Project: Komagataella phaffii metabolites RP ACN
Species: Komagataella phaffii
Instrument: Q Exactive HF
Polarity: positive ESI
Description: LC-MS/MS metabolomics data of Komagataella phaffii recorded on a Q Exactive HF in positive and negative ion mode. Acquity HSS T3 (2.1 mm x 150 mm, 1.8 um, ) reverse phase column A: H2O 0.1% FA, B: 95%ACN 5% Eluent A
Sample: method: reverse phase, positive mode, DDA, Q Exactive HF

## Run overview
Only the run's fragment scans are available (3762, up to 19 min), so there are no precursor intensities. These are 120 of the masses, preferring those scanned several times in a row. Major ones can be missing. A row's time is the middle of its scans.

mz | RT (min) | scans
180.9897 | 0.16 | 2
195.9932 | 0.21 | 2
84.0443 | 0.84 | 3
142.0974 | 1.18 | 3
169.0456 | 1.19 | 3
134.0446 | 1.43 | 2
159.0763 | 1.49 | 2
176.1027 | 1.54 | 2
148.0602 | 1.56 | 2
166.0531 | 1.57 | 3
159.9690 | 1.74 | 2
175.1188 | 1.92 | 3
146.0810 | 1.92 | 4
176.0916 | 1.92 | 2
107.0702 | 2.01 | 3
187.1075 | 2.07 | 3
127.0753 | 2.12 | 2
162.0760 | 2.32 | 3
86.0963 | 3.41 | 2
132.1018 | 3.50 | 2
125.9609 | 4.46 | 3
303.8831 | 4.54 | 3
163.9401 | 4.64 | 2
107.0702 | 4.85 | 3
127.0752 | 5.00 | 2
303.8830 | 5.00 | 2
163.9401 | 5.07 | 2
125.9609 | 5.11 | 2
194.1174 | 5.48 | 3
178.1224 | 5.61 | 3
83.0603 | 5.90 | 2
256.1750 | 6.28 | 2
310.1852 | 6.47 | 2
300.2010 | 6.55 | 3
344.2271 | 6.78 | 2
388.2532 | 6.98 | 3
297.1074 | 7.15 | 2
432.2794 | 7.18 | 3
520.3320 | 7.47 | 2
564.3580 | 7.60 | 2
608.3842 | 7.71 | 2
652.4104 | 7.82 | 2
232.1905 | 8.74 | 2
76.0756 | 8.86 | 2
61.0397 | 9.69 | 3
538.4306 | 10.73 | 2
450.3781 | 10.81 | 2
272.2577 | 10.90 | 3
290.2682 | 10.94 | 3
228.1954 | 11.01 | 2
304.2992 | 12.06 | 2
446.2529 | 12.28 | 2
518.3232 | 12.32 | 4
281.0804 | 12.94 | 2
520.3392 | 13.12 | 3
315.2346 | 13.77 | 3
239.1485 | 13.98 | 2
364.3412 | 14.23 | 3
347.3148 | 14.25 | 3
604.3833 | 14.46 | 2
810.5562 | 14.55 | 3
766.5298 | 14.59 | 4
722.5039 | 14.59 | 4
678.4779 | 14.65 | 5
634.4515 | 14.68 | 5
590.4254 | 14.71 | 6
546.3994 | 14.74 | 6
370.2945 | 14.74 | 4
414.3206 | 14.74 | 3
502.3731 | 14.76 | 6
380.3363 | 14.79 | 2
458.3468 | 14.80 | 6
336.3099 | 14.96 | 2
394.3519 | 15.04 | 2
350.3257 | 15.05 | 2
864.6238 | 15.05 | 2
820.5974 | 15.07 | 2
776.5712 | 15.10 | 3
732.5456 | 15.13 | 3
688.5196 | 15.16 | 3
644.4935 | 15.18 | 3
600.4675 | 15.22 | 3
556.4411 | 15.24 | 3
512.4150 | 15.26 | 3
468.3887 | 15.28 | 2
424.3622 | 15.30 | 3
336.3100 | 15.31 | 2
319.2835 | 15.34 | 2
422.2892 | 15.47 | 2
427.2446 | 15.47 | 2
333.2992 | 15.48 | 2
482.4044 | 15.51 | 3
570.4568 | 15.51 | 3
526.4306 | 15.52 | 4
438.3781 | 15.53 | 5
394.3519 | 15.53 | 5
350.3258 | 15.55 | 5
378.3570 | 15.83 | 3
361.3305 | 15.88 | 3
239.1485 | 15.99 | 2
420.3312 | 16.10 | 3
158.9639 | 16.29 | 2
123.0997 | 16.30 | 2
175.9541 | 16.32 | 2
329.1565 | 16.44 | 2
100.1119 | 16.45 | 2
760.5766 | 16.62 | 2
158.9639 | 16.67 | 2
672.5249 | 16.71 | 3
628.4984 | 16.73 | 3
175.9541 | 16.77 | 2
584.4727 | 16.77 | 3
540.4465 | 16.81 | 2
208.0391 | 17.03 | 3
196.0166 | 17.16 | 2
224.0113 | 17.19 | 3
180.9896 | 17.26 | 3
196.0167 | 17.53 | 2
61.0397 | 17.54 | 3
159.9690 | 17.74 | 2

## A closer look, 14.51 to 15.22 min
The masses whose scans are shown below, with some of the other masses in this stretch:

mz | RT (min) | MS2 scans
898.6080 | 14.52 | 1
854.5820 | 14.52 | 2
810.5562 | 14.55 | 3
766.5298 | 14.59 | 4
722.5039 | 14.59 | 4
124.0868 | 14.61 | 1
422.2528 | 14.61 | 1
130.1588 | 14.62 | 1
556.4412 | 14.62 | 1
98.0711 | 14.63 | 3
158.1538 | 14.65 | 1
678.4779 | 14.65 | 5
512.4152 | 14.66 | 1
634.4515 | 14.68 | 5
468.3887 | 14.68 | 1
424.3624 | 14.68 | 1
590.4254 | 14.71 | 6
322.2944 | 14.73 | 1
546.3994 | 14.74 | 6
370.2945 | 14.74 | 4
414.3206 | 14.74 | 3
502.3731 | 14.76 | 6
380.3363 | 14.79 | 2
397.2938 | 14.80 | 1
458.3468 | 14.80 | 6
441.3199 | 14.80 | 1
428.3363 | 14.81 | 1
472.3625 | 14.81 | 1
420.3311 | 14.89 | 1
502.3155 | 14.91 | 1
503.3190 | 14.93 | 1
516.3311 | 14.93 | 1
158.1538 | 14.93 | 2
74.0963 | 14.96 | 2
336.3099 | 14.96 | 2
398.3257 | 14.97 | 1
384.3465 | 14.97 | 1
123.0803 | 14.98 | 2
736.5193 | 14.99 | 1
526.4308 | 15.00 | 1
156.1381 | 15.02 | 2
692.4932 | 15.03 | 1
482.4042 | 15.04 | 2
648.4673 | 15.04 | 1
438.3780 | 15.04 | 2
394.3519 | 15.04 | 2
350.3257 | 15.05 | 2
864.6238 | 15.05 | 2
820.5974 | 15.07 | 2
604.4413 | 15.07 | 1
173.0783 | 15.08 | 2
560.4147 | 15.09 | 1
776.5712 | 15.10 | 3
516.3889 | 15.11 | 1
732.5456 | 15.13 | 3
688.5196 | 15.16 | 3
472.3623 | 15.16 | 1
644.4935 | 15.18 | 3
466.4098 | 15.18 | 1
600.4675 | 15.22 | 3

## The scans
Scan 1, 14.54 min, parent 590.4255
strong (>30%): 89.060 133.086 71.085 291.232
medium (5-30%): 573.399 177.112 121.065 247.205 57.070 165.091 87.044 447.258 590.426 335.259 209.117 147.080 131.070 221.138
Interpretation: Tentatively CCCCCCCCCc1ccc(OCCOCCOCCOCCOCCOCCOCCOCCO)cc1 or a related isomer (C31H56O9, [M+NH4]+). (p = 0.52). Likely class: Phenol ethers.
Possible structures for C31H56O9 [M+NH4]+ (probability):
  CCCCCCCCCc1ccc(OCCOCCOCCOCCOCCOCCOCCOCCO)cc1: 0.30
  CCCCCCC(C)(C)c1ccc(OCCOCCOCCOCCOCCOCCOCCOCCO)cc1: 0.20
  none of these: 0.50
Annotated peaks:
  57.070 = C4H9+
  71.085 = C5H11+
  87.044 = C4H7O2+
  121.065 = C8H9O+
  131.070 = C6H11O3+
  147.080 = C10H11O+
  165.091 = C10H13O2+
  209.117 = C12H17O3+
  247.205 = C17H27O+
  291.232 = C19H31O2+
  447.258 = C22H39O9+
  573.399 = C31H57O9+ (loss of NH3)
  590.426 = C31H60NO9+ precursor

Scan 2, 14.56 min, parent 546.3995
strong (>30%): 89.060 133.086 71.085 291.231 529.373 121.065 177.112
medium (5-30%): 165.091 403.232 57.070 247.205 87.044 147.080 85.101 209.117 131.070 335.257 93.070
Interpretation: Tentatively CCCCCCCCCc1ccc(OCCOCCOCCOCCOCCOCCOCCO)cc1 or a related isomer (C29H52O8, [M+NH4]+). (p = 0.52). Likely class: Benzene and substituted derivatives.
Possible structures for C29H52O8 [M+NH4]+ (probability):
  CCCCCCCCCc1ccc(OCCOCCOCCOCCOCCOCCOCCO)cc1: 0.22
  CCCCCCC(C)(C)c1ccc(OCCOCCOCCOCCOCCOCCOCCO)cc1: 0.18
  none of these: 0.60
Annotated peaks:
  57.070 = C4H9+
  71.085 = C5H11+
  85.101 = C6H13+
  87.044 = C4H7O2+
  93.070 = C7H9+
  121.065 = C8H9O+
  131.070 = C6H11O3+
  147.080 = C10H11O+
  165.091 = C10H13O2+
  209.117 = C12H17O3+
  247.205 = C17H27O+
  291.231 = C19H31O2+
  403.232 = C20H35O8+
  529.373 = C29H53O8+ (loss of NH3)

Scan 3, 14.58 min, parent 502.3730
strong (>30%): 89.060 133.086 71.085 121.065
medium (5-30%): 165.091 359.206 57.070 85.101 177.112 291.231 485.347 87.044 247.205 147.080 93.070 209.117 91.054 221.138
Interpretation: Likely formula C27H48O7 ([M+NH4]+, ion C27H52NO7+). (p = 0.97). Likely class: Benzene and substituted derivatives.
Possible structures for C27H48O7 [M+NH4]+ (probability):
  CCCCCCC(C)(C)c1ccc(OCCOCCOCCOCCOCCOCCO)cc1: 0.21
  CCCCCCCCCc1ccc(OCCOCCOCCOCCOCCOCCO)cc1: 0.14
  none of these: 0.65
Annotated peaks:
  57.070 = C4H9+
  71.085 = C5H11+
  85.101 = C6H13+
  87.044 = C4H7O2+
  91.054 = C7H7+
  93.070 = C7H9+
  121.065 = C8H9O+
  147.080 = C10H11O+
  165.091 = C10H13O2+
  209.117 = C12H17O3+
  247.205 = C17H27O+
  359.206 = C18H31O7+
  485.347 = C27H49O7+ (loss of NH3)

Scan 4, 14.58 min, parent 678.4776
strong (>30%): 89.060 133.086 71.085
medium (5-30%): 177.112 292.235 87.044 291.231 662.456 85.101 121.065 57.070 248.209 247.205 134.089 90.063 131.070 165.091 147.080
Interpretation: Likely formula C35H64O11 ([M+NH4]+, ion C35H68NO11+). (p = 0.89).
Possible structures for C35H64O11 [M+NH4]+ (probability):
  CCCCCCCCCc1ccc(OCCOCCOCCOCCOCCOCCOCCOCCOCCOCCO)cc1: 0.49
  CCCCCCC(C)(C)c1ccc(OCCOCCOCCOCCOCCOCCOCCOCCOCCOCCO)cc1: 0.06
  CCCCCCCCCc1ccccc1OCCOCCOCCOCCOCCOCCOCCOCCOCCOCCO: 0.04
  CC(C)C(C)CC(C)(C)c1ccc(OCCOCCOCCOCCOCCOCCOCCOCCOCCOCCO)cc1: 0.04
  none of these: 0.37
Annotated peaks:
  57.070 = C4H9+
  71.085 = C5H11+
  85.101 = C6H13+
  87.044 = C4H7O2+
  89.060 = C4H9O2+
  121.065 = C8H9O+
  131.070 = C6H11O3+
  133.086 = C6H13O3+
  147.080 = C10H11O+
  165.091 = C10H13O2+
  177.112 = C8H17O4+
  247.205 = C17H27O+
  291.231 = C19H31O2+

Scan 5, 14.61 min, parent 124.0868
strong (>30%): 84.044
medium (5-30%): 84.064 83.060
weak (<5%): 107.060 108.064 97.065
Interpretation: Tentative composition C6H10N3+. Some main peaks are unassigned, so the spectrum may be mixed.

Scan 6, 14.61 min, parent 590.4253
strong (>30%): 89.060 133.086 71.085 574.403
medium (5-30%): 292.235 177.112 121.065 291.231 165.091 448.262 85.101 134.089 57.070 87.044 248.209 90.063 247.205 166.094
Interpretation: Tentatively CCCCCCCCCc1ccc(OCCOCCOCCOCCOCCOCCOCCOCCO)cc1 or a related isomer (C31H56O9, [M+NH4]+). (p = 0.52). Likely class: Phenol ethers.
Possible structures for C31H56O9 [M+NH4]+ (probability):
  CCCCCCCCCc1ccc(OCCOCCOCCOCCOCCOCCOCCOCCO)cc1: 0.42
  CCCCCCC(C)(C)c1ccc(OCCOCCOCCOCCOCCOCCOCCOCCO)cc1: 0.07
  CCC(C)CCC(CC)c1ccc(OCCOCCOCCOCCOCCOCCOCCOCCO)cc1: 0.03
  none of these: 0.48
Annotated peaks:
  57.070 = C4H9+
  71.085 = C5H11+
  85.101 = C6H13+
  87.044 = C4H7O2+
  121.065 = C8H9O+
  165.091 = C10H13O2+
  247.205 = C17H27O+
  291.231 = C19H31O2+

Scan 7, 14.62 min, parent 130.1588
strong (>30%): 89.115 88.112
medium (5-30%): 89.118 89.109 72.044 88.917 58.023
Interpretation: Ion formula C8H20N+; adduct and structure open. Some main peaks are unassigned, so the spectrum may be mixed.

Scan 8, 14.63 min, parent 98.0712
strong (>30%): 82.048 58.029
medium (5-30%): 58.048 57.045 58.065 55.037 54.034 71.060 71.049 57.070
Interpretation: Likely formula C4H7N3 ([M+H]+, ion C4H8N3+). Some main peaks are unassigned, so the spectrum may be mixed.

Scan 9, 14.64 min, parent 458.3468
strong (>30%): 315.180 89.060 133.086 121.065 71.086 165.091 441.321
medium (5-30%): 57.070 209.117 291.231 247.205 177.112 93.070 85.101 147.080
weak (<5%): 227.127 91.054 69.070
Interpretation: Likely formula C25H44O6 ([M+NH4]+, ion C25H48NO6+). (p = 0.98). Likely class: Benzene and substituted derivatives.
Possible structures for C25H44O6 [M+NH4]+ (probability):
  CCCCCCC(C)(C)c1ccc(OCCOCCOCCOCCOCCO)cc1: 0.28
  CCCCCCCCCc1ccc(OCCOCCOCCOCCOCCO)cc1: 0.14
  none of these: 0.58
Annotated peaks:
  57.070 = C4H9+
  71.086 = C5H11+
  85.101 = C6H13+
  93.070 = C7H9+
  121.065 = C8H9O+
  147.080 = C10H11O+
  165.091 = C10H13O2+
  209.117 = C12H17O3+
  227.127 = C12H19O4+
  247.205 = C17H27O+
  315.180 = C16H27O6+
  441.321 = C25H45O6+ (loss of NH3)

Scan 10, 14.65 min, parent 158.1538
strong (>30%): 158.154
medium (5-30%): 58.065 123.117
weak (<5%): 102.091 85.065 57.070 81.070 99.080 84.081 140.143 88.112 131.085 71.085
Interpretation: [M+H]+ of C9H19NO; best candidate, uncertain: 2,2,6,6-Tetramethyl-4-piperidinol, CC1(C)CC(O)CC(C)(C)N1. (p = 0.63).
Possible structures for C9H19NO [M+H]+ (probability):
  2,2,6,6-Tetramethyl-4-piperidinol, CC1(C)CC(O)CC(C)(C)N1: 0.63
  none of these: 0.37
Annotated peaks:
  57.070 = C4H9+
  58.065 = C3H8N+
  81.070 = C6H9+
  85.065 = C5H9O+ (loss of C4H11N)
  102.091 = C5H12NO+ (loss of C4H8)
  123.117 = C9H15+ (loss of H2O + NH3)
  158.154 = C9H20NO+ precursor

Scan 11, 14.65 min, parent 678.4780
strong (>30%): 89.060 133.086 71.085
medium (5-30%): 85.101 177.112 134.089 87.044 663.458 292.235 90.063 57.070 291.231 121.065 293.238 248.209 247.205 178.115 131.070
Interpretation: Likely formula C35H64O11 ([M+NH4]+, ion C35H68NO11+). (p = 0.93). Likely class: Phenol ethers.
Possible structures for C35H64O11 [M+NH4]+ (probability):
  CCCCCCCCCc1ccc(OCCOCCOCCOCCOCCOCCOCCOCCOCCOCCO)cc1: 0.29
  CCCCCCC(C)(C)c1ccc(OCCOCCOCCOCCOCCOCCOCCOCCOCCOCCO)cc1: 0.14
  CC(C)C(C)CC(C)(C)c1ccc(OCCOCCOCCOCCOCCOCCOCCOCCOCCOCCO)cc1: 0.06
  CC(C)CCCCCCc1ccc(OCCOCCOCCOCCOCCOCCOCCOCCOCCOCCO)cc1: 0.03
  none of these: 0.48
Annotated peaks:
  57.070 = C4H9+
  71.085 = C5H11+
  85.101 = C6H13+
  87.044 = C4H7O2+
  89.060 = C4H9O2+
  121.065 = C8H9O+
  131.070 = C6H11O3+
  133.086 = C6H13O3+
  177.112 = C8H17O4+
  247.205 = C17H27O+
  291.231 = C19H31O2+

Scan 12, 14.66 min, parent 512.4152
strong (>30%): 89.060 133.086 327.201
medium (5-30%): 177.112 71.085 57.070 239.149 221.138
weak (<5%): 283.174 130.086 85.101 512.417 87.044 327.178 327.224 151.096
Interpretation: Likely formula C26H54O8 ([M+NH4]+, ion C26H58NO8+). (p = 0.95). Likely class: Organooxygen compounds.
Annotated peaks:
  57.070 = C4H9+
  71.085 = C5H11+
  89.060 = C4H9O2+
  133.086 = C6H13O3+
  177.112 = C8H17O4+
  221.138 = C10H21O5+
  239.149 = C10H23O6+
  283.174 = C12H27O7+
  327.201 = C14H31O8+
  512.417 = C26H58NO8+ precursor

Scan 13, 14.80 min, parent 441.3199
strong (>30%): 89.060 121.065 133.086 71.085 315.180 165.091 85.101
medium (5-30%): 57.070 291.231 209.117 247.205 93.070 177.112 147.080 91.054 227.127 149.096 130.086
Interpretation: Elutes with scan 9, and together they fit one molecule, C25H44O6, as [M+NH4]+ there and [M+H]+ here. Tentatively CCCCCCC(C)(C)c1ccc(OCCOCCOCCOCCOCCO)cc1 or a related isomer (C25H44O6, [M+H]+). (p = 0.51).
Possible structures for C25H44O6 [M+H]+ (probability):
  CCCCCCC(C)(C)c1ccc(OCCOCCOCCOCCOCCO)cc1: 0.18
  CCCCCCCCCc1ccc(OCCOCCOCCOCCOCCO)cc1: 0.13
  none of these: 0.69
Annotated peaks:
  57.070 = C4H9+
  71.085 = C5H11+
  85.101 = C6H13+
  91.054 = C7H7+
  93.070 = C7H9+
  121.065 = C8H9O+
  147.080 = C10H11O+
  149.096 = C10H13O+
  165.091 = C10H13O2+
  209.117 = C12H17O3+
  227.127 = C12H19O4+
  247.205 = C17H27O+
  291.231 = C19H31O2+
  315.180 = C16H27O6+

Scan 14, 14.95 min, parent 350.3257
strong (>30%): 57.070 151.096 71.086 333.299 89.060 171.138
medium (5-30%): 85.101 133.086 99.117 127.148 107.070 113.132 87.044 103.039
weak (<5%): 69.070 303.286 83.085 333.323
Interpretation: Tentatively 2-[2-(2-tridecoxyethoxy)ethoxy]ethanol, CCCCCCCCCCCCCOCCOCCOCCO or a related isomer (C19H40O4, [M+NH4]+). (p = 0.56). Likely class: Organooxygen compounds.
Annotated peaks:
  57.070 = C4H9+
  69.070 = C5H9+
  71.086 = C5H11+
  85.101 = C6H13+
  87.044 = C4H7O2+
  99.117 = C7H15+
  103.039 = C4H7O3+
  107.070 = C4H11O3+
  113.132 = C8H17+
  127.148 = C9H19+
  151.096 = C6H15O4+
  171.138 = C10H19O2+
  333.299 = C19H41O4+ (loss of NH3)

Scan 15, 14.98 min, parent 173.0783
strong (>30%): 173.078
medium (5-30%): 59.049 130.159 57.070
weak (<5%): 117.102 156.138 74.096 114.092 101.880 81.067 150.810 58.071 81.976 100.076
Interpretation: Tentative composition C6H14NaO4+. (p = 0.87).
Possible structures for C6H14O4 [M+Na]+ (probability):
  Triethylene glycol, OCCOCCOCCO: 0.35
  none of these: 0.65
Annotated peaks:
  57.070 = C4H9+
  59.049 = C3H7O+
  173.078 = C6H14NaO4+ precursor

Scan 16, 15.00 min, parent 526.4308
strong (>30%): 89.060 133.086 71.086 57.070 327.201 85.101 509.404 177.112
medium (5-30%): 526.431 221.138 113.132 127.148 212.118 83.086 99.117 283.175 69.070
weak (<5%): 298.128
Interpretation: Tentatively CCCCCCCCCCCCCOCCOCCOCCOCCOCCOCCOCCO or a related isomer (C27H56O8, [M+NH4]+). (p = 0.68). Likely class: Organooxygen compounds.
Annotated peaks:
  57.070 = C4H9+
  69.070 = C5H9+
  71.086 = C5H11+
  83.086 = C6H11+
  85.101 = C6H13+
  99.117 = C7H15+
  113.132 = C8H17+
  127.148 = C9H19+
  283.175 = C12H27O7+
  327.201 = C14H31O8+
  509.404 = C27H57O8+ (loss of NH3)
  526.431 = C27H60NO8+ precursor

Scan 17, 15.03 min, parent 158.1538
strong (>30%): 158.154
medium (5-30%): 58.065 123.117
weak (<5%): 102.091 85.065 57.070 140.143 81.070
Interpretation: [M+H]+ of C9H19NO; best candidate, uncertain: 2,2,6,6-Tetramethyl-4-piperidinol, CC1(C)CC(O)CC(C)(C)N1. (p = 0.63).
Possible structures for C9H19NO [M+H]+ (probability):
  2,2,6,6-Tetramethyl-4-piperidinol, CC1(C)CC(O)CC(C)(C)N1: 0.63
  none of these: 0.37
Annotated peaks:
  57.070 = C4H9+
  58.065 = C3H8N+
  85.065 = C5H9O+ (loss of C4H11N)
  102.091 = C5H12NO+ (loss of C4H8)
  123.117 = C9H15+ (loss of H2O + NH3)
  158.154 = C9H20NO+ precursor

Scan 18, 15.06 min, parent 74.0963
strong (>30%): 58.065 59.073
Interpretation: Ion formula C4H12N+; adduct and structure open. (p = 1.00). Likely class: Organonitrogen compounds.
Annotated peaks:
  58.065 = C3H8N+ (loss of CH4)

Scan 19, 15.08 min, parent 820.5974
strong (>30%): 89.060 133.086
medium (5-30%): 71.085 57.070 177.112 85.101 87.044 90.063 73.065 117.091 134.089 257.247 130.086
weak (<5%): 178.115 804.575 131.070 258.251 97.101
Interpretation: Likely formula C40H82O15 ([M+NH4]+, ion C40H86NO15+). (p = 0.87).
Annotated peaks:
  57.070 = C4H9+
  71.085 = C5H11+
  73.065 = C4H9O+
  85.101 = C6H13+
  87.044 = C4H7O2+
  89.060 = C4H9O2+
  117.091 = C6H13O2+
  131.070 = C6H11O3+
  133.086 = C6H13O3+
  177.112 = C8H17O4+
  257.247 = C16H33O2+

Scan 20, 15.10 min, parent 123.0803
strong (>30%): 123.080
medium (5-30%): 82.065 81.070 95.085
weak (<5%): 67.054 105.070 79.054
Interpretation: Likely formula C8H10O ([M+H]+, ion C8H11O+). (p = 0.97).
Possible structures for C8H10O [M+H]+ (probability):
  1-Phenylethanol, CC(O)c1ccccc1: 0.09
  4-Ethylphenol, CCc1ccc(O)cc1: 0.05
  2,6-Xylenol, Cc1cccc(C)c1O: 0.04
  3,4-Xylenol, Cc1ccc(O)cc1C: 0.04
  2,3-dimethylphenol, Cc1cccc(O)c1C: 0.04
  none of these: 0.74
Annotated peaks:
  67.054 = C5H7+ (loss of C3H4O)
  79.054 = C6H7+ (loss of C2H4O)
  81.070 = C6H9+ (loss of C2H2O)
  95.085 = C7H11+ (loss of CO)
  105.070 = C8H9+ (loss of H2O)
  123.080 = C8H11O+ precursor

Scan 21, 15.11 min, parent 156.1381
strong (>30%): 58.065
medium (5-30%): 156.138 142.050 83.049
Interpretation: Likely Triacetonamine, CC1(C)CC(=O)CC(C)(C)N1 (C9H17NO, [M+H]+). (p = 0.80).
Possible structures for C9H17NO [M+H]+ (probability):
  Triacetonamine, CC1(C)CC(=O)CC(C)(C)N1: 0.80
  none of these: 0.20
Annotated peaks:
  58.065 = C3H8N+ (loss of C6H10O)
  83.049 = C5H7O+ (loss of C4H11N)
  156.138 = C9H18NO+ precursor

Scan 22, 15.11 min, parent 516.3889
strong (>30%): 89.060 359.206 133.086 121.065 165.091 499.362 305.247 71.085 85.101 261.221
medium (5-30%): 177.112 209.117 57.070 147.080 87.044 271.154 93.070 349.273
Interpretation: Tentatively CCCCCCCCCCc1ccc(OCCOCCOCCOCCOCCOCCO)cc1 or a related isomer (C28H50O7, [M+NH4]+). (p = 0.52).
Possible structures for C28H50O7 [M+NH4]+ (probability):
  CCCCCCCCCCc1ccc(OCCOCCOCCOCCOCCOCCO)cc1: 0.30
  CCCCCCCC(C)(C)c1ccc(OCCOCCOCCOCCOCCOCCO)cc1 (in silico): 0.03
  none of these: 0.67
Annotated peaks:
  57.070 = C4H9+
  71.085 = C5H11+
  85.101 = C6H13+
  87.044 = C4H7O2+
  93.070 = C7H9+
  121.065 = C8H9O+
  147.080 = C10H11O+
  165.091 = C10H13O2+
  209.117 = C12H17O3+
  261.221 = C18H29O+
  271.154 = C14H23O5+
  359.206 = C18H31O7+
  499.362 = C28H51O7+ (loss of NH3)

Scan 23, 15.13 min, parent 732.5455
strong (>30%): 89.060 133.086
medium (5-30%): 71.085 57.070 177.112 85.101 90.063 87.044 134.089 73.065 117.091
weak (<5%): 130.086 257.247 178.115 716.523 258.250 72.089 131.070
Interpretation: Likely formula C36H74O13 ([M+NH4]+, ion C36H78NO13+). (p = 0.90). Likely class: Organooxygen compounds.
Possible structures for C36H74O13 [M+NH4]+ (probability):
  CCCCCCCCCCCCOCCOCCOCCOCCOCCOCCOCCOCCOCCOCCOCCOCCO: 0.46
  none of these: 0.54
Annotated peaks:
  57.070 = C4H9+
  71.085 = C5H11+
  73.065 = C4H9O+
  85.101 = C6H13+
  87.044 = C4H7O2+
  89.060 = C4H9O2+
  117.091 = C6H13O2+
  133.086 = C6H13O3+
  177.112 = C8H17O4+
  257.247 = C16H33O2+

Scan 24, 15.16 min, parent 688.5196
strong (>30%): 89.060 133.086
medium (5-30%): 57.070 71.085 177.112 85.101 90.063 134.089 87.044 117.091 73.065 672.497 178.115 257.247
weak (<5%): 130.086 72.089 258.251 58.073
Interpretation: Tentatively CCCCCCCCCCCCOCCOCCOCCOCCOCCOCCOCCOCCOCCOCCOCCO or a related isomer (C34H70O12, [M+NH4]+). (p = 0.55). Likely class: Organooxygen compounds.
Annotated peaks:
  57.070 = C4H9+
  71.085 = C5H11+
  73.065 = C4H9O+
  85.101 = C6H13+
  87.044 = C4H7O2+
  89.060 = C4H9O2+
  117.091 = C6H13O2+
  133.086 = C6H13O3+
  177.112 = C8H17O4+
  257.247 = C16H33O2+

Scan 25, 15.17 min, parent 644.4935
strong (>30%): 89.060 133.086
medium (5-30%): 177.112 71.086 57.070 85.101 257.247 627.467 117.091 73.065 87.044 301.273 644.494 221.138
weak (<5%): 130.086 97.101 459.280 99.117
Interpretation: Tentatively CCCCCCCCCCCCOCCOCCOCCOCCOCCOCCOCCOCCOCCOCCO or a related isomer (C32H66O11, [M+NH4]+). (p = 0.53). Likely class: Organooxygen compounds.
Annotated peaks:
  57.070 = C4H9+
  71.086 = C5H11+
  73.065 = C4H9O+
  85.101 = C6H13+
  87.044 = C4H7O2+
  89.060 = C4H9O2+
  97.101 = C7H13+
  117.091 = C6H13O2+
  133.086 = C6H13O3+
  177.112 = C8H17O4+
  221.138 = C10H21O5+
  257.247 = C16H33O2+
  301.273 = C18H37O3+
  627.467 = C32H67O11+ (loss of NH3)
  644.494 = C32H70NO11+ precursor

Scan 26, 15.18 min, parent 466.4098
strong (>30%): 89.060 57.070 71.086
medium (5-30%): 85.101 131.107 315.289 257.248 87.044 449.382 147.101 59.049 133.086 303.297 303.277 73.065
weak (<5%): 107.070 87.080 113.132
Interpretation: Likely formula C25H52O6 ([M+NH4]+, ion C25H56NO6+). (p = 0.89). Likely class: Organooxygen compounds.
Possible structures for C25H52O6 [M+NH4]+ (probability):
  CCCCCCCCCCCCCCCOCCOCCOCCOCCOCCO: 0.12
  CCCCCCCCCCCCCOCC(C)OCC(C)OCCOCCOCCO: 0.05
  none of these: 0.83
Annotated peaks:
  57.070 = C4H9+
  59.049 = C3H7O+
  71.086 = C5H11+
  73.065 = C4H9O+
  85.101 = C6H13+
  87.044 = C4H7O2+
  87.080 = C5H11O+
  107.070 = C4H11O3+
  113.132 = C8H17+
  131.107 = C7H15O2+
  147.101 = C7H15O3+
  449.382 = C25H53O6+ (loss of NH3)

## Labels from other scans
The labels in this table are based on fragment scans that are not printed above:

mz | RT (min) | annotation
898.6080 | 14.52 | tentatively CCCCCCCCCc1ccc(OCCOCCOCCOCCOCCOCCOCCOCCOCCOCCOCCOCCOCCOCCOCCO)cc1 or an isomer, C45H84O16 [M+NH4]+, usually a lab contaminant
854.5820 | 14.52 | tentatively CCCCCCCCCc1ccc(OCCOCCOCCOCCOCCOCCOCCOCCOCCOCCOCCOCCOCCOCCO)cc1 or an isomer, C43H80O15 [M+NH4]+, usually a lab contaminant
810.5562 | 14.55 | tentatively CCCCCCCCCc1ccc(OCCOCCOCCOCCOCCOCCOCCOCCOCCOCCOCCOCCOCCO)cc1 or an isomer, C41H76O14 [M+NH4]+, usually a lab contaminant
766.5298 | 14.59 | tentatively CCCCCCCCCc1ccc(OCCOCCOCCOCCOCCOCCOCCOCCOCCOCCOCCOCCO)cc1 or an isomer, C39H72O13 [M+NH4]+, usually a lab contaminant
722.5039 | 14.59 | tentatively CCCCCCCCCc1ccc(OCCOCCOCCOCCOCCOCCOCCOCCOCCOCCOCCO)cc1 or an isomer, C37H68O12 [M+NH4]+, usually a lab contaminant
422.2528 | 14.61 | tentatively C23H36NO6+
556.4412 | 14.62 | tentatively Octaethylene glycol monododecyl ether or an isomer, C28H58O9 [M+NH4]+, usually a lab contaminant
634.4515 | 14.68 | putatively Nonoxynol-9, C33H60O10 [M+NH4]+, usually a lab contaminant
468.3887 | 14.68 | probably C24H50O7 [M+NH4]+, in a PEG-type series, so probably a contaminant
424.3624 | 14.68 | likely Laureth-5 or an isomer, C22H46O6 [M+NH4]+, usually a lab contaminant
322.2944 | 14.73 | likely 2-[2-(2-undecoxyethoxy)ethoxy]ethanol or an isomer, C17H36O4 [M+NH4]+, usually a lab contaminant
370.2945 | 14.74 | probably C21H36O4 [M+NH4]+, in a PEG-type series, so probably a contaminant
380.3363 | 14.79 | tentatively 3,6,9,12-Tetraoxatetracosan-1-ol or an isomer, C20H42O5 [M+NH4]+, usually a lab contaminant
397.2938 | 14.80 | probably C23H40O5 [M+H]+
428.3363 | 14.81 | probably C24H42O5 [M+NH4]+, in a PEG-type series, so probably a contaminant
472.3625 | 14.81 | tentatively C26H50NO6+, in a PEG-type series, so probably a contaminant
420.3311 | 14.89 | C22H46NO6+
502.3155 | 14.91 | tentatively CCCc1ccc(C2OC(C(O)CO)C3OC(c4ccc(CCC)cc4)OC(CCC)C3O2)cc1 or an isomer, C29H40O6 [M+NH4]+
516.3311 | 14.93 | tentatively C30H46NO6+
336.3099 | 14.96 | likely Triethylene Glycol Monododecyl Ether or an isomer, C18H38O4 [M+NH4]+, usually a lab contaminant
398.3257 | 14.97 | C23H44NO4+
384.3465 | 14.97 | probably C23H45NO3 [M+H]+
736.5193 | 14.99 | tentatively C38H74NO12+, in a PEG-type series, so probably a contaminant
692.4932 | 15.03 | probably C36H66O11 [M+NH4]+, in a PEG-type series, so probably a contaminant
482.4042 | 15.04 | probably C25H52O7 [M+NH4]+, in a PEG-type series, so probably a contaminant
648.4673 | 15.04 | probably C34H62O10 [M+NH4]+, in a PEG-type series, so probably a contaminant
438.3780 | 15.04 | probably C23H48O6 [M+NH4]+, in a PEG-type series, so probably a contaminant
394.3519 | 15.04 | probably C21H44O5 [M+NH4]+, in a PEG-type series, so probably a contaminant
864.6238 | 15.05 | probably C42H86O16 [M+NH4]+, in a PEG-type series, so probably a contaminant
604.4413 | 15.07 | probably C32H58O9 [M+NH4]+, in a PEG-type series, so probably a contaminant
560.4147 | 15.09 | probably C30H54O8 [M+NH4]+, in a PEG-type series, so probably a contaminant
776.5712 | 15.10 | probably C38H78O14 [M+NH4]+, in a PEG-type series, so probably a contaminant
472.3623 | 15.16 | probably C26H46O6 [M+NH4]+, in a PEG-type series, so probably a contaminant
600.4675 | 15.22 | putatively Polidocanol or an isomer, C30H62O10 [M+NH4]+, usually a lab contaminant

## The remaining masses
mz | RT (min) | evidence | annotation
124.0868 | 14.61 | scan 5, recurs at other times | tentatively C6H10N3+ (the spectrum may be mixed) (perhaps background, or a peak's tail)
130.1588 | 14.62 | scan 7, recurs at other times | probably C8H20N+ (the spectrum may be mixed) (perhaps background, or a peak's tail)
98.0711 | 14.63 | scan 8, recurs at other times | probably C4H7N3 [M+H]+ (the spectrum may be mixed) (perhaps background, or a peak's tail)
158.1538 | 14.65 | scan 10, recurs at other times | tentatively 2,2,6,6-Tetramethyl-4-piperidinol, C9H19NO [M+H]+, usually a lab contaminant (perhaps background, or a peak's tail)
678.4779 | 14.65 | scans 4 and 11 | probably C35H64O11 [M+NH4]+, in a PEG-type series, so probably a contaminant
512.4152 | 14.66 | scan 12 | probably C26H54O8 [M+NH4]+, in a PEG-type series, so probably a contaminant
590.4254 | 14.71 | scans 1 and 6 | tentatively CCCCCCCCCc1ccc(OCCOCCOCCOCCOCCOCCOCCOCCO)cc1 or an isomer, C31H56O9 [M+NH4]+, usually a lab contaminant
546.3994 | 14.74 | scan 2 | tentatively CCCCCCCCCc1ccc(OCCOCCOCCOCCOCCOCCOCCO)cc1 or an isomer, C29H52O8 [M+NH4]+, usually a lab contaminant
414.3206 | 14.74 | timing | probably [M+NH4]+ of the molecule that gives 397.2938 (C23H40O5)
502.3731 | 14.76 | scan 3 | probably C27H48O7 [M+NH4]+, in a PEG-type series, so probably a contaminant
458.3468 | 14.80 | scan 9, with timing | probably [M+NH4]+ of the molecule that gives 441.3199 (tentatively CCCCCCC(C)(C)c1ccc(OCCOCCOCCOCCOCCO)cc1 or an isomer), usually a lab contaminant
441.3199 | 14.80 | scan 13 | tentatively CCCCCCC(C)(C)c1ccc(OCCOCCOCCOCCOCCO)cc1 or an isomer, C25H44O6 [M+H]+, usually a lab contaminant
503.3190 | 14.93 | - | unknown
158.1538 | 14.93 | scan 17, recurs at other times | tentatively 2,2,6,6-Tetramethyl-4-piperidinol, C9H19NO [M+H]+, usually a lab contaminant (perhaps background, or a peak's tail)
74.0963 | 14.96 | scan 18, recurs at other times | C4H12N+ (perhaps background, or a peak's tail)
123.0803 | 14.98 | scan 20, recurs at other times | probably C8H10O [M+H]+ (perhaps background, or a peak's tail)
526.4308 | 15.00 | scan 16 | tentatively CCCCCCCCCCCCCOCCOCCOCCOCCOCCOCCOCCO or an isomer, C27H56O8 [M+NH4]+, usually a lab contaminant
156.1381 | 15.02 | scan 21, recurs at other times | likely Triacetonamine, C9H17NO [M+H]+, usually a lab contaminant (perhaps background, or a peak's tail)
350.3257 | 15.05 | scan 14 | tentatively 2-[2-(2-tridecoxyethoxy)ethoxy]ethanol or an isomer, C19H40O4 [M+NH4]+, usually a lab contaminant
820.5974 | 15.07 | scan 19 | probably C40H82O15 [M+NH4]+, in a PEG-type series, so probably a contaminant
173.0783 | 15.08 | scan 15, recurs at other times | tentatively C6H14NaO4+ (perhaps background, or a peak's tail)
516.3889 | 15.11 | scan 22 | tentatively CCCCCCCCCCc1ccc(OCCOCCOCCOCCOCCOCCO)cc1 or an isomer, C28H50O7 [M+NH4]+, usually a lab contaminant
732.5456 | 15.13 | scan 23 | probably C36H74O13 [M+NH4]+, in a PEG-type series, so probably a contaminant
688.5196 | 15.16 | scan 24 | tentatively CCCCCCCCCCCCOCCOCCOCCOCCOCCOCCOCCOCCOCCOCCOCCO or an isomer, C34H70O12 [M+NH4]+, usually a lab contaminant
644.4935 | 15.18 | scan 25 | tentatively CCCCCCCCCCCCOCCOCCOCCOCCOCCOCCOCCOCCOCCOCCO or an isomer, C32H66O11 [M+NH4]+, usually a lab contaminant
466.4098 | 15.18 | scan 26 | probably C25H52O6 [M+NH4]+

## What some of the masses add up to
- At 14.80 min, 2 masses probably come from one molecule, C23H40O5: 397.2938 [M+H]+ and 414.3206 [M+NH4]+.
- At 14.80 min, 2 masses probably come from one molecule, tentatively CCCCCCC(C)(C)c1ccc(OCCOCCOCCOCCOCCO)cc1 or an isomer (C25H44O6), usually a lab contaminant: 441.3199 [M+H]+ and 458.3468 [M+NH4]+.